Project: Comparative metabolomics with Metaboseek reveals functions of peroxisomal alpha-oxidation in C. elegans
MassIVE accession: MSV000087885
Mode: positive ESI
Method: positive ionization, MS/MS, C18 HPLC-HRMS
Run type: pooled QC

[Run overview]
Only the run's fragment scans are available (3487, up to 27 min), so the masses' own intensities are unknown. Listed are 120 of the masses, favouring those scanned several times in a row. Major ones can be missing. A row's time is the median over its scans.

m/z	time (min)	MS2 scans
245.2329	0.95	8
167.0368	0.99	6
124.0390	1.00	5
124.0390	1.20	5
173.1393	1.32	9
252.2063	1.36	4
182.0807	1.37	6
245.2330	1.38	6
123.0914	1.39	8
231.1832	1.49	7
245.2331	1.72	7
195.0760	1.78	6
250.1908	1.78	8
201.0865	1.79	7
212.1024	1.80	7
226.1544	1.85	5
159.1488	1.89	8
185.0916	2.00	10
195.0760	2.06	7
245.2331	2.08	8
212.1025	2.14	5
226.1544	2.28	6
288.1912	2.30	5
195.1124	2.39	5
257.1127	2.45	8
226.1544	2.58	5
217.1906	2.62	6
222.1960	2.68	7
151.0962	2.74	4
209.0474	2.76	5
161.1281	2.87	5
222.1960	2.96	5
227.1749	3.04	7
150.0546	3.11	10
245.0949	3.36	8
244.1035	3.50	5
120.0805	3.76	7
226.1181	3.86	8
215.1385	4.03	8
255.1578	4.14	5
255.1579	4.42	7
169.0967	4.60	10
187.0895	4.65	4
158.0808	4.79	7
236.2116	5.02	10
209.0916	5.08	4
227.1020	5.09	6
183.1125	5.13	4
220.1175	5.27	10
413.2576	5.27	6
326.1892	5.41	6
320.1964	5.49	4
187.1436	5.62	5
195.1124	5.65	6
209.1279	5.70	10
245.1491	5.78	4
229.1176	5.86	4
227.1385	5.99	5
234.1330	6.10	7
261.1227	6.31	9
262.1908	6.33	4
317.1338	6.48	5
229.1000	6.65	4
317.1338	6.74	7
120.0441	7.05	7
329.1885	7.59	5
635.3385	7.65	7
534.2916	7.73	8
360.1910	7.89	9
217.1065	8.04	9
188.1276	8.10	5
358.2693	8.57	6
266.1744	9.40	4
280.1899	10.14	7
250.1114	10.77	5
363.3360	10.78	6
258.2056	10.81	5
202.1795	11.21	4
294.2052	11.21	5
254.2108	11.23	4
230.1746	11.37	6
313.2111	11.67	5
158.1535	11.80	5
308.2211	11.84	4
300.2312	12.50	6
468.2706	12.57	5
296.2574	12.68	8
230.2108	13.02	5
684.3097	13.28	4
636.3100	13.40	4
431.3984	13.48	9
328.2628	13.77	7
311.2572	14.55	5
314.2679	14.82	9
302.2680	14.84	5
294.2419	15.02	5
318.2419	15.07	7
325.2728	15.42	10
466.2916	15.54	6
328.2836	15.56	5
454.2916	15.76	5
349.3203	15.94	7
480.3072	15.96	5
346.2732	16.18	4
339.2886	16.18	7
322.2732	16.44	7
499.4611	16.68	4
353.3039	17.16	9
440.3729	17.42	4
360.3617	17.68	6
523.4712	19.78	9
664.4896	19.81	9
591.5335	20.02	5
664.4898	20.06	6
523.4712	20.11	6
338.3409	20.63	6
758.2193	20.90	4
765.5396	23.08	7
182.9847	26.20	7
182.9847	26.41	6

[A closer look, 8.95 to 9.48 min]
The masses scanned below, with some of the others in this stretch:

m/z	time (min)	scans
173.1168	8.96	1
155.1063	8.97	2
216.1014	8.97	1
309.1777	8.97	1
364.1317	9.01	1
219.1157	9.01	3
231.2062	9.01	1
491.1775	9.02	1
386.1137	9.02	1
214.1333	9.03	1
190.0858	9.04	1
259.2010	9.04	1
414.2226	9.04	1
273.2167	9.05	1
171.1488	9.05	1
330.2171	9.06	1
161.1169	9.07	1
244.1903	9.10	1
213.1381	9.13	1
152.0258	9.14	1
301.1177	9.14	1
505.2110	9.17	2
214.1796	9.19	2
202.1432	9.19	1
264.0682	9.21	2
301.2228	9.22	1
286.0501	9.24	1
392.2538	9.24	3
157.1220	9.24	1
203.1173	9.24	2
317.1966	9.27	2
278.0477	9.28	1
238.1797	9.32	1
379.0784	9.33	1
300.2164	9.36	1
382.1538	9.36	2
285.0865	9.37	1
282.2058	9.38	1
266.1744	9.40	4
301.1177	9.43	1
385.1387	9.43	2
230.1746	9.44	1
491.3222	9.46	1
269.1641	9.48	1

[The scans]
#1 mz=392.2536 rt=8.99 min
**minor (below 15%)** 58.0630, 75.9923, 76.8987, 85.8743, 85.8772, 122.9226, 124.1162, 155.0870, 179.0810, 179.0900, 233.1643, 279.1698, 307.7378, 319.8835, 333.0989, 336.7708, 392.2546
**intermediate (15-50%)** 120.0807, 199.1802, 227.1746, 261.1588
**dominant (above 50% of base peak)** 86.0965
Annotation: Likely formula C21H33N3O4 ([M+H]+, ion C21H34N3O4+). Likely class: Polypeptides.
Possible structures for C21H33N3O4 [M+H]+ (probability): Leu-Leu-Phe, CC(C)CC(N)C(=O)NC(CC(C)C)C(=O)NC(Cc1ccccc1)C(=O)O (14%); Ile-Leu-Phe, CCC(C)C(N)C(=O)NC(CC(C)C)C(=O)NC(Cc1ccccc1)C(=O)O (5%); Ile-Ile-Phe, CCC(C)C(N)C(=O)NC(C(=O)NC(Cc1ccccc1)C(=O)O)C(C)CC (4%); Leu-Ile-Phe, CCC(C)C(NC(=O)C(N)CC(C)C)C(=O)NC(Cc1ccccc1)C(=O)O (3%); other (74%)
Annotated peaks: 392.2546 = C21H34N3O4+ precursor; 279.1698 = C15H23N2O3+; 261.1588 = C15H21N2O2+; 233.1643 = C14H21N2O+; 227.1746 = C12H23N2O2+; 199.1802 = C11H23N2O+; 179.0810 = C9H11N2O2+; 120.0807 = C8H10N+; 86.0965 = C5H12N+

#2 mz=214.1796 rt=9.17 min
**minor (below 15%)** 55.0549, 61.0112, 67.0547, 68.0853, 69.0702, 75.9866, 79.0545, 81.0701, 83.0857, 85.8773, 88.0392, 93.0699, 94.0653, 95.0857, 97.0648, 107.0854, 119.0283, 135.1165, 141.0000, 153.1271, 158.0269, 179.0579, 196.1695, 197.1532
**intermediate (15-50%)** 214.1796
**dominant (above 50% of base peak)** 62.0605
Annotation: The ion is C12H24NO2+. Likely class: Organonitrogen compounds.
Annotated peaks: 214.1796 = C12H24NO2+ precursor; 197.1532 = C12H21O2+ loss of NH3; 135.1165 = C10H15+; 69.0702 = C5H9+; 62.0605 = C2H8NO+

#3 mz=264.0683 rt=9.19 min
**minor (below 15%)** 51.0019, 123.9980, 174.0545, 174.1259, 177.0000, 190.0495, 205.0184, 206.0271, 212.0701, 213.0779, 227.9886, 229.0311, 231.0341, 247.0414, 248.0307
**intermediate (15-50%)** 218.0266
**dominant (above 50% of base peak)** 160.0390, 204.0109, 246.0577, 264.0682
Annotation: Likely formula C13H13NO3S ([M+H]+, ion C13H14NO3S+). Likely class: Naphthalenes.
Possible structures for C13H13NO3S [M+H]+ (probability): NC1=C(SCCCO)C(=O)c2ccccc2C1=O (in silico) (17%); other (83%)
Annotated peaks: 264.0682 = C13H14NO3S+ precursor; 246.0577 = C13H12NO2S+ loss of H2O; 229.0311 = C13H9O2S+ loss of H2O + NH3; 218.0266 = C11H8NO2S+ loss of C2H6O; 204.0109 = C10H6NO2S+ loss of C3H8O; 160.0390 = C9H6NO2+

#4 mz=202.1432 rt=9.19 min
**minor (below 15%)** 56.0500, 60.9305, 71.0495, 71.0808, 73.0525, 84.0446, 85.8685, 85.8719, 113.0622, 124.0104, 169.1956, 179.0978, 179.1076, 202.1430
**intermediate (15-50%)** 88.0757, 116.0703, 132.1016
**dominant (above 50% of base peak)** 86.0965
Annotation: Likely formula C10H19NO3 ([M+H]+, ion C10H20NO3+). Likely class: Carboxylic acids and derivatives.
Annotated peaks: 202.1430 = C10H20NO3+ precursor; 132.1016 = C6H14NO2+ loss of C4H6O; 116.0703 = C5H10NO2+ loss of C5H10O; 88.0757 = C4H10NO+; 86.0965 = C5H12N+; 84.0446 = C4H6NO+; 71.0495 = C4H7O+; 56.0500 = C3H6N+

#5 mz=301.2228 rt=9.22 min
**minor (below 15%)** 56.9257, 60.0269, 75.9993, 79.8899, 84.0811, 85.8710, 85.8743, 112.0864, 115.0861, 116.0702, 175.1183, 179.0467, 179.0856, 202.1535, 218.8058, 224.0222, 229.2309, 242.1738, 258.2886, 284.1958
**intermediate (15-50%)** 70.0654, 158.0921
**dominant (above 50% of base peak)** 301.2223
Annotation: Likely formula C14H28N4O3 ([M+H]+, ion C14H29N4O3+). Likely class: Carboxylic acids and derivatives.
Annotated peaks: 301.2223 = C14H29N4O3+ precursor; 284.1958 = C14H26N3O3+ loss of NH3; 242.1738 = C13H24NO3+ loss of CH5N3; 175.1183 = C6H15N4O2+; 158.0921 = C6H12N3O2+; 116.0702 = C5H10NO2+; 115.0861 = C5H11N2O+; 112.0864 = C5H10N3+; 84.0811 = C5H10N+; 70.0654 = C4H8N+

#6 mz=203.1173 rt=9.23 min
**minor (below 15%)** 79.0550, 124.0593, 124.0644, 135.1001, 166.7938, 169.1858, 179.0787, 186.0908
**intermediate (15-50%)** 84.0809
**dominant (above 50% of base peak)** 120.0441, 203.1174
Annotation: The ion is C12H15N2O+.
Annotated peaks: 203.1174 = C12H15N2O+ precursor; 120.0441 = C7H6NO+ loss of C5H9N; 84.0809 = C5H10N+

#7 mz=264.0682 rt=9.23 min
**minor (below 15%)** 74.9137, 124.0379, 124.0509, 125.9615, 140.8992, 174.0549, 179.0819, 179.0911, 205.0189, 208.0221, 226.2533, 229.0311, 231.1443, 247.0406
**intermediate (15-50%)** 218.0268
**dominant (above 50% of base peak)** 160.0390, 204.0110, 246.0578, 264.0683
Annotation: Likely formula C13H13NO3S ([M+H]+, ion C13H14NO3S+). Likely class: Naphthalenes.
Possible structures for C13H13NO3S [M+H]+ (probability): NC1=C(SCCCO)C(=O)c2ccccc2C1=O (in silico) (17%); other (83%)
Annotated peaks: 264.0683 = C13H14NO3S+ precursor; 246.0578 = C13H12NO2S+ loss of H2O; 229.0311 = C13H9O2S+ loss of H2O + NH3; 218.0268 = C11H8NO2S+ loss of C2H6O; 204.0110 = C10H6NO2S+ loss of C3H8O; 160.0390 = C9H6NO2+

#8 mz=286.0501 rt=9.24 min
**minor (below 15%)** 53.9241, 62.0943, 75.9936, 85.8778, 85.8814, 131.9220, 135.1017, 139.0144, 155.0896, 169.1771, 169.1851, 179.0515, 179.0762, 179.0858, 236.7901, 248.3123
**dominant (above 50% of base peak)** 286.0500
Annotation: Elutes with scan 3, and together they fit one molecule, C13H13NO3S, as [M+H]+ there and [M+Na]+ here. That would make the ion C13H13NNaO3S+.

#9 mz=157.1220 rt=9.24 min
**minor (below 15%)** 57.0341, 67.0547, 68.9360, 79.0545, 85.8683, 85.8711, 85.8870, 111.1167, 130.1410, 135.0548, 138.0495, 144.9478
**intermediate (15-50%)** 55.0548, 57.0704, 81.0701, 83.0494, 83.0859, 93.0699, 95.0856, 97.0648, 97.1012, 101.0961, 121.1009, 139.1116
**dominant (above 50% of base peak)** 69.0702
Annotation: Likely formula C9H16O2 ([M+H]+, ion C9H17O2+). Likely class: Lactones.
Possible structures for C9H16O2 [M+H]+ (probability): Delta-nonalactone, CCCCC1CCCC(=O)O1 (5%); 5-butan-2-yl-3-methyloxolan-2-one, CCC(C)C1CC(C)C(=O)O1 (4%); 3-methyl-6-propyloxan-2-one, CCCC1CCC(C)C(=O)O1 (4%); 7-ethyl-3-methyloxepan-2-one, CCC1CCCC(C)C(=O)O1 (4%); other (83%)
Annotated peaks: 139.1116 = C9H15O+ loss of H2O; 121.1009 = C9H13+ loss of 2 H2O; 111.1167 = C8H15+ loss of CH2O2; 101.0961 = C6H13O+ loss of C3H4O; 97.1012 = C7H13+ loss of C2H4O2; 97.0648 = C6H9O+ loss of C3H8O; 95.0856 = C7H11+ loss of C2H6O2; 93.0699 = C7H9+; 83.0859 = C6H11+ loss of C3H6O2; 83.0494 = C5H7O+ loss of C4H10O; 81.0701 = C6H9+ loss of C3H8O2; 79.0545 = C6H7+; 69.0702 = C5H9+ loss of C4H8O2; 67.0547 = C5H7+ loss of C4H10O2; 57.0704 = C4H9+; 57.0341 = C3H5O+; 55.0548 = C4H7+

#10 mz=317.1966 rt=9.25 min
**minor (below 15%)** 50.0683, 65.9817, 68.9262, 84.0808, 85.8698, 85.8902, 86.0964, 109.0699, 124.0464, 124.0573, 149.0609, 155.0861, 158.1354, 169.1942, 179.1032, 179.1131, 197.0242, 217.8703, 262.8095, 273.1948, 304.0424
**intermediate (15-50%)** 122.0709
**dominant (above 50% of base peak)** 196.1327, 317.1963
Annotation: Small ions: 169.1942 C12H25+, 122.0709 C6H8N3+, 84.0808 C5H10N+. Ranked ion formulas (unconfirmed): C17H25N4O2+ 0.14.

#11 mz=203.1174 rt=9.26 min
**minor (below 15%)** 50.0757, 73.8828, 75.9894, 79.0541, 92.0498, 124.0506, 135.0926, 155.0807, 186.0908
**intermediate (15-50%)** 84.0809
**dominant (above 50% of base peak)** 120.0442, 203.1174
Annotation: The ion is C12H15N2O+.
Annotated peaks: 203.1174 = C12H15N2O+ precursor; 120.0442 = C7H6NO+ loss of C5H9N; 84.0809 = C5H10N+

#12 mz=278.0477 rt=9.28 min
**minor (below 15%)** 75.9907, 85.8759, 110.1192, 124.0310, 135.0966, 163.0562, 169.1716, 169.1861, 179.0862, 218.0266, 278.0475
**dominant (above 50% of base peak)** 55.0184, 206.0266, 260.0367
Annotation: Tentative composition C13H12NO4S+.
Possible structures for C13H11NO4S [M+H]+ (probability): O=C(O)CCN1C(=O)SC(=Cc2ccccc2)C1=O (10%); other (90%)
Annotated peaks: 278.0475 = C13H12NO4S+ precursor; 260.0367 = C13H10NO3S+ loss of H2O; 218.0266 = C11H8NO2S+ loss of C2H4O2; 206.0266 = C10H8NO2S+ loss of C3H4O2; 55.0184 = C3H3O+

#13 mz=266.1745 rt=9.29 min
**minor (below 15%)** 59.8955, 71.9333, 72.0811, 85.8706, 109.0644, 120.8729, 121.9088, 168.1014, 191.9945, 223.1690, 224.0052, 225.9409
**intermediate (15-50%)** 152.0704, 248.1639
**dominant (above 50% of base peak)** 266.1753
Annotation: The ion is C15H24NO3+.
Possible structures for C15H23NO3 [M+H]+ (probability): CC1CCCCC1NC(=O)C1CC=CCC1C(=O)O (24%); other (76%)
Annotated peaks: 266.1753 = C15H24NO3+ precursor; 248.1639 = C15H22NO2+ loss of H2O; 223.1690 = C14H23O2+ loss of HNCO; 168.1014 = C9H14NO2+ loss of C6H10O; 152.0704 = C8H10NO2+; 109.0644 = C7H9O+; 72.0811 = C4H10N+

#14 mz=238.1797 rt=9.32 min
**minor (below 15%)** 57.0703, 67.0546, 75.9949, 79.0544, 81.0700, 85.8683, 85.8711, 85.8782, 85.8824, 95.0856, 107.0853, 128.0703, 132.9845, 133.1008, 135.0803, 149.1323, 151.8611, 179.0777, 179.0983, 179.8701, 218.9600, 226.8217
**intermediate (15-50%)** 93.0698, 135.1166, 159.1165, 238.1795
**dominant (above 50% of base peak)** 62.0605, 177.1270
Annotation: Level 3: NAE 12:3 | C14H23NO2 | [M+H]+. The chain is known only by its carbons and double bonds.
Annotated peaks: 238.1795 = C14H24NO2+ precursor; 177.1270 = C12H17O+ loss of C2H7NO; 159.1165 = C12H15+; 149.1323 = C11H17+ loss of C3H7NO2; 135.1166 = C10H15+; 135.0803 = C9H11O+; 133.1008 = C10H13+; 128.0703 = C6H10NO2+; 107.0853 = C8H11+; 95.0856 = C7H11+; 93.0698 = C7H9+; 81.0700 = C6H9+; 79.0544 = C6H7+; 67.0546 = C5H7+; 62.0605 = C2H8NO+; 57.0703 = C4H9+

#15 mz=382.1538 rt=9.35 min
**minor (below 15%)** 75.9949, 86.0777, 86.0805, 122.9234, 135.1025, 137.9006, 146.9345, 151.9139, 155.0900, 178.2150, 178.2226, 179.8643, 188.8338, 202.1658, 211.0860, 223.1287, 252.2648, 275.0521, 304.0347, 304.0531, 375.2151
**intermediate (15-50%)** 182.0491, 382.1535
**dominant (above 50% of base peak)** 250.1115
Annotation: [M+H]+ of C16H23N5O4S; best candidate, uncertain: CSc1nc(NCC=C(C)C)c2ncn(C3OC(CO)C(O)C3O)c2n1.
Possible structures for C16H23N5O4S [M+H]+ (probability): CSc1nc(NCC=C(C)C)c2ncn(C3OC(CO)C(O)C3O)c2n1 (56%); other (44%)
Annotated peaks: 382.1535 = C16H24N5O4S+ precursor; 250.1115 = C11H16N5S+; 182.0491 = C6H8N5S+

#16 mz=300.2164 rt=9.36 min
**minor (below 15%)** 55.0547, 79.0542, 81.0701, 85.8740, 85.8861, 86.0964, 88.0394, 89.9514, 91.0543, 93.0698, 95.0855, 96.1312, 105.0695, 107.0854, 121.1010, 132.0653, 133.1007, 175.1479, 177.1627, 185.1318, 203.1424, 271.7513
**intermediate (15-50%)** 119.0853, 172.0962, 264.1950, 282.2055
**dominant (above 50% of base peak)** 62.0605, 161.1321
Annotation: Likely formula C16H29NO4 ([M+H]+, ion C16H30NO4+).
Annotated peaks: 282.2055 = C16H28NO3+ loss of H2O; 264.1950 = C16H26NO2+ loss of 2 H2O; 203.1424 = C14H19O+; 185.1318 = C14H17+; 177.1627 = C13H21+; 175.1479 = C13H19+; 172.0962 = C8H14NO3+; 161.1321 = C12H17+; 133.1007 = C10H13+; 132.0653 = C5H10NO3+; 121.1010 = C9H13+; 119.0853 = C9H11+; 107.0854 = C8H11+; 105.0695 = C8H9+; 95.0855 = C7H11+; 93.0698 = C7H9+; 91.0543 = C7H7+; 88.0394 = C3H6NO2+; 86.0964 = C5H12N+; 81.0701 = C6H9+; 79.0542 = C6H7+; 62.0605 = C2H8NO+; 55.0547 = C4H7+

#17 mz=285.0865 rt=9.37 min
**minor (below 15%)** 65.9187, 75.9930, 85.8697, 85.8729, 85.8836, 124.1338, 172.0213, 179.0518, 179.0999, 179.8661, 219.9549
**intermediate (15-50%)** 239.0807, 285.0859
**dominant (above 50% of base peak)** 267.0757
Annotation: Likely formula C15H12N2O4 ([M+H]+, ion C15H13N2O4+).
Annotated peaks: 285.0859 = C15H13N2O4+ precursor; 267.0757 = C15H11N2O3+ loss of H2O; 239.0807 = C14H11N2O2+ loss of CH2O2

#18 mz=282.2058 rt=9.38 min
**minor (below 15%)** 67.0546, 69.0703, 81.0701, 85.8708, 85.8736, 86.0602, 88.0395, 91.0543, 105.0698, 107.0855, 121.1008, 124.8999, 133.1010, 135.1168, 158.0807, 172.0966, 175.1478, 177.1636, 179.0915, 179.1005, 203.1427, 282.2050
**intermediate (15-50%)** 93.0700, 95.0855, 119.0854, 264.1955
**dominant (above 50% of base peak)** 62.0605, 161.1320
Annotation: Appears at about the same time as scan 16, and together they fit one molecule, C16H29NO4, as [M+H]+ there and [M+H-H2O]+ here. That would make the ion C16H28NO3+.
Annotated peaks: 282.2050 = C16H28NO3+ precursor; 264.1955 = C16H26NO2+ loss of H2O; 203.1427 = C14H19O+; 177.1636 = C13H21+; 175.1478 = C13H19+; 172.0966 = C8H14NO3+; 161.1320 = C12H17+; 158.0807 = C7H12NO3+; 135.1168 = C10H15+; 133.1010 = C10H13+; 121.1008 = C9H13+; 119.0854 = C9H11+; 107.0855 = C8H11+; 105.0698 = C8H9+; 95.0855 = C7H11+; 93.0700 = C7H9+; 91.0543 = C7H7+; 88.0395 = C3H6NO2+; 86.0602 = C4H8NO+; 81.0701 = C6H9+; 69.0703 = C5H9+; 67.0546 = C5H7+; 62.0605 = C2H8NO+

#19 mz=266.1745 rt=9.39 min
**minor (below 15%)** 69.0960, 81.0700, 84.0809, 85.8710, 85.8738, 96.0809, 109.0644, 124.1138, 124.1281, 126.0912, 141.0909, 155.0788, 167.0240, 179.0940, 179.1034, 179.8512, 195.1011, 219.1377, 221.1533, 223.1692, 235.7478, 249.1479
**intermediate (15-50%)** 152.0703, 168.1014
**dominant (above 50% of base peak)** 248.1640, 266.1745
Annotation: The ion is C15H24NO3+.
Annotated peaks: 266.1745 = C15H24NO3+ precursor; 249.1479 = C15H21O3+ loss of NH3; 248.1640 = C15H22NO2+ loss of H2O; 223.1692 = C14H23O2+ loss of HNCO; 221.1533 = C14H21O2+ loss of CH3NO; 219.1377 = C14H19O2+ loss of CH5NO; 195.1011 = C11H15O3+ loss of C4H9N; 168.1014 = C9H14NO2+ loss of C6H10O; 152.0703 = C8H10NO2+; 141.0909 = C8H13O2+; 126.0912 = C7H12NO+; 109.0644 = C7H9O+; 96.0809 = C6H10N+; 84.0809 = C5H10N+; 81.0700 = C6H9+

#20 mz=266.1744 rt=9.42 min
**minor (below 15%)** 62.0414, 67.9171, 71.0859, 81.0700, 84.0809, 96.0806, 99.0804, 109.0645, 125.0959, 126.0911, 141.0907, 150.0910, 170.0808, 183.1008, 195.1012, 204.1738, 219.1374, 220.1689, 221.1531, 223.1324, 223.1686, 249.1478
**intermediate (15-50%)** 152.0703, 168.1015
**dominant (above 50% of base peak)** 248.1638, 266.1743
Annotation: The ion is C15H24NO3+.
Annotated peaks: 266.1743 = C15H24NO3+ precursor; 249.1478 = C15H21O3+ loss of NH3; 248.1638 = C15H22NO2+ loss of H2O; 223.1686 = C14H23O2+ loss of HNCO; 221.1531 = C14H21O2+ loss of CH3NO; 219.1374 = C14H19O2+ loss of CH5NO; 195.1012 = C11H15O3+ loss of C4H9N; 168.1015 = C9H14NO2+ loss of C6H10O; 152.0703 = C8H10NO2+; 141.0907 = C8H13O2+; 126.0911 = C7H12NO+; 109.0645 = C7H9O+; 96.0806 = C6H10N+; 84.0809 = C5H10N+

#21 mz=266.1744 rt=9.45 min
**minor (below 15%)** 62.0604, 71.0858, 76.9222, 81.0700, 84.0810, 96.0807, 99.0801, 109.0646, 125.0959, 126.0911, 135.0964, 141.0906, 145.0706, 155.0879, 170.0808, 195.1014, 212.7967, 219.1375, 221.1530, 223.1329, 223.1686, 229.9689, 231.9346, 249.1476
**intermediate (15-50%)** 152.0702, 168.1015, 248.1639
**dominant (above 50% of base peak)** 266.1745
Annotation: The ion is C15H24NO3+.
Annotated peaks: 266.1745 = C15H24NO3+ precursor; 249.1476 = C15H21O3+ loss of NH3; 248.1639 = C15H22NO2+ loss of H2O; 223.1686 = C14H23O2+ loss of HNCO; 221.1530 = C14H21O2+ loss of CH3NO; 219.1375 = C14H19O2+ loss of CH5NO; 195.1014 = C11H15O3+ loss of C4H9N; 168.1015 = C9H14NO2+ loss of C6H10O; 152.0702 = C8H10NO2+; 141.0906 = C8H13O2+; 126.0911 = C7H12NO+; 109.0646 = C7H9O+; 96.0807 = C6H10N+; 84.0810 = C5H10N+; 71.0858 = C5H11+

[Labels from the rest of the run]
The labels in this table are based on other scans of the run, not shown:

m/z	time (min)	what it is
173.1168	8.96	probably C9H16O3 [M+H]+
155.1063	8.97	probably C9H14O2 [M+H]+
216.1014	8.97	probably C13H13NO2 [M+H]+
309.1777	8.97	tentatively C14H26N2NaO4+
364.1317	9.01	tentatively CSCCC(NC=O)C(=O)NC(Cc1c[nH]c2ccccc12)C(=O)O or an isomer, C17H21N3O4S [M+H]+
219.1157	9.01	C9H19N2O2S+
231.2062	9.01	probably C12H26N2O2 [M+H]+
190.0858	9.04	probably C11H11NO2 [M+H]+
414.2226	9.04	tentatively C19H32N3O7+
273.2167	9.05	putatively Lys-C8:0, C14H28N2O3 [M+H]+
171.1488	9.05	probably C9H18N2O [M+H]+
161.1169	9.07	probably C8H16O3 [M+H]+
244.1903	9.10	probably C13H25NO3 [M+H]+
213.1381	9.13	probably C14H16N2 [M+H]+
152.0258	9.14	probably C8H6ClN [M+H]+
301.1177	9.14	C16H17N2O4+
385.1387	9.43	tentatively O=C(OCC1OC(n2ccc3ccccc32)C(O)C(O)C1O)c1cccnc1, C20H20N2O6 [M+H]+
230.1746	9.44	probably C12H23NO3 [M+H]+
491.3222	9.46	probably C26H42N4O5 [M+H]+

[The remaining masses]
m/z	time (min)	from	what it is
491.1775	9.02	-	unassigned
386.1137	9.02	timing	probably [M+Na]+ of the molecule that gives 364.1317 (tentatively CSCCC(NC=O)C(=O)NC(Cc1c[nH]c2ccccc12)C(=O)O or an isomer)
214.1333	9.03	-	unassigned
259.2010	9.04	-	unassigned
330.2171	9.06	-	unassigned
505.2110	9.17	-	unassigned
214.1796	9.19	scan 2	C12H24NO2+
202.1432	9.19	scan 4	probably C10H19NO3 [M+H]+
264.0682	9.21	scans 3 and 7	probably C13H13NO3S [M+H]+
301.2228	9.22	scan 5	probably C14H28N4O3 [M+H]+
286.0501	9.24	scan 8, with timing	probably [M+Na]+ of the molecule that gives 264.0682 (C13H13NO3S)
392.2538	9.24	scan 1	probably C21H33N3O4 [M+H]+
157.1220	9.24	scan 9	probably C9H16O2 [M+H]+
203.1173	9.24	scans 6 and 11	C12H15N2O+
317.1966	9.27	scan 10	unassigned
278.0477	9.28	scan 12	tentatively C13H12NO4S+
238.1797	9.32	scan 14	NAE 12:3, C14H23NO2 [M+H]+
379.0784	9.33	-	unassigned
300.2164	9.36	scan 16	probably C16H29NO4 [M+H]+
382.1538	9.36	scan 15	tentatively CSc1nc(NCC=C(C)C)c2ncn(C3OC(CO)C(O)C3O)c2n1, C16H23N5O4S [M+H]+
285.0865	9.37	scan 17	probably C15H12N2O4 [M+H]+
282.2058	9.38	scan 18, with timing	probably [M+H-H2O]+ of the molecule that gives 300.2164 (C16H29NO4)
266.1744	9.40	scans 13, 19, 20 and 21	C15H24NO3+
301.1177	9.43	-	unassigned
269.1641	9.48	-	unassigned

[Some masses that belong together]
- At 9.01 min, 2 masses probably come from one molecule, tentatively CSCCC(NC=O)C(=O)NC(Cc1c[nH]c2ccccc12)C(=O)O or an isomer (C17H21N3O4S): 364.1317 [M+H]+ and 386.1137 [M+Na]+.
- At 9.21 min, 2 masses probably come from one molecule, C13H13NO3S: 264.0682 [M+H]+ and 286.0501 [M+Na]+.
- At 9.36 min, 2 masses probably come from one molecule, C16H29NO4: 300.2164 [M+H]+ and 282.2058 [M+H-H2O]+.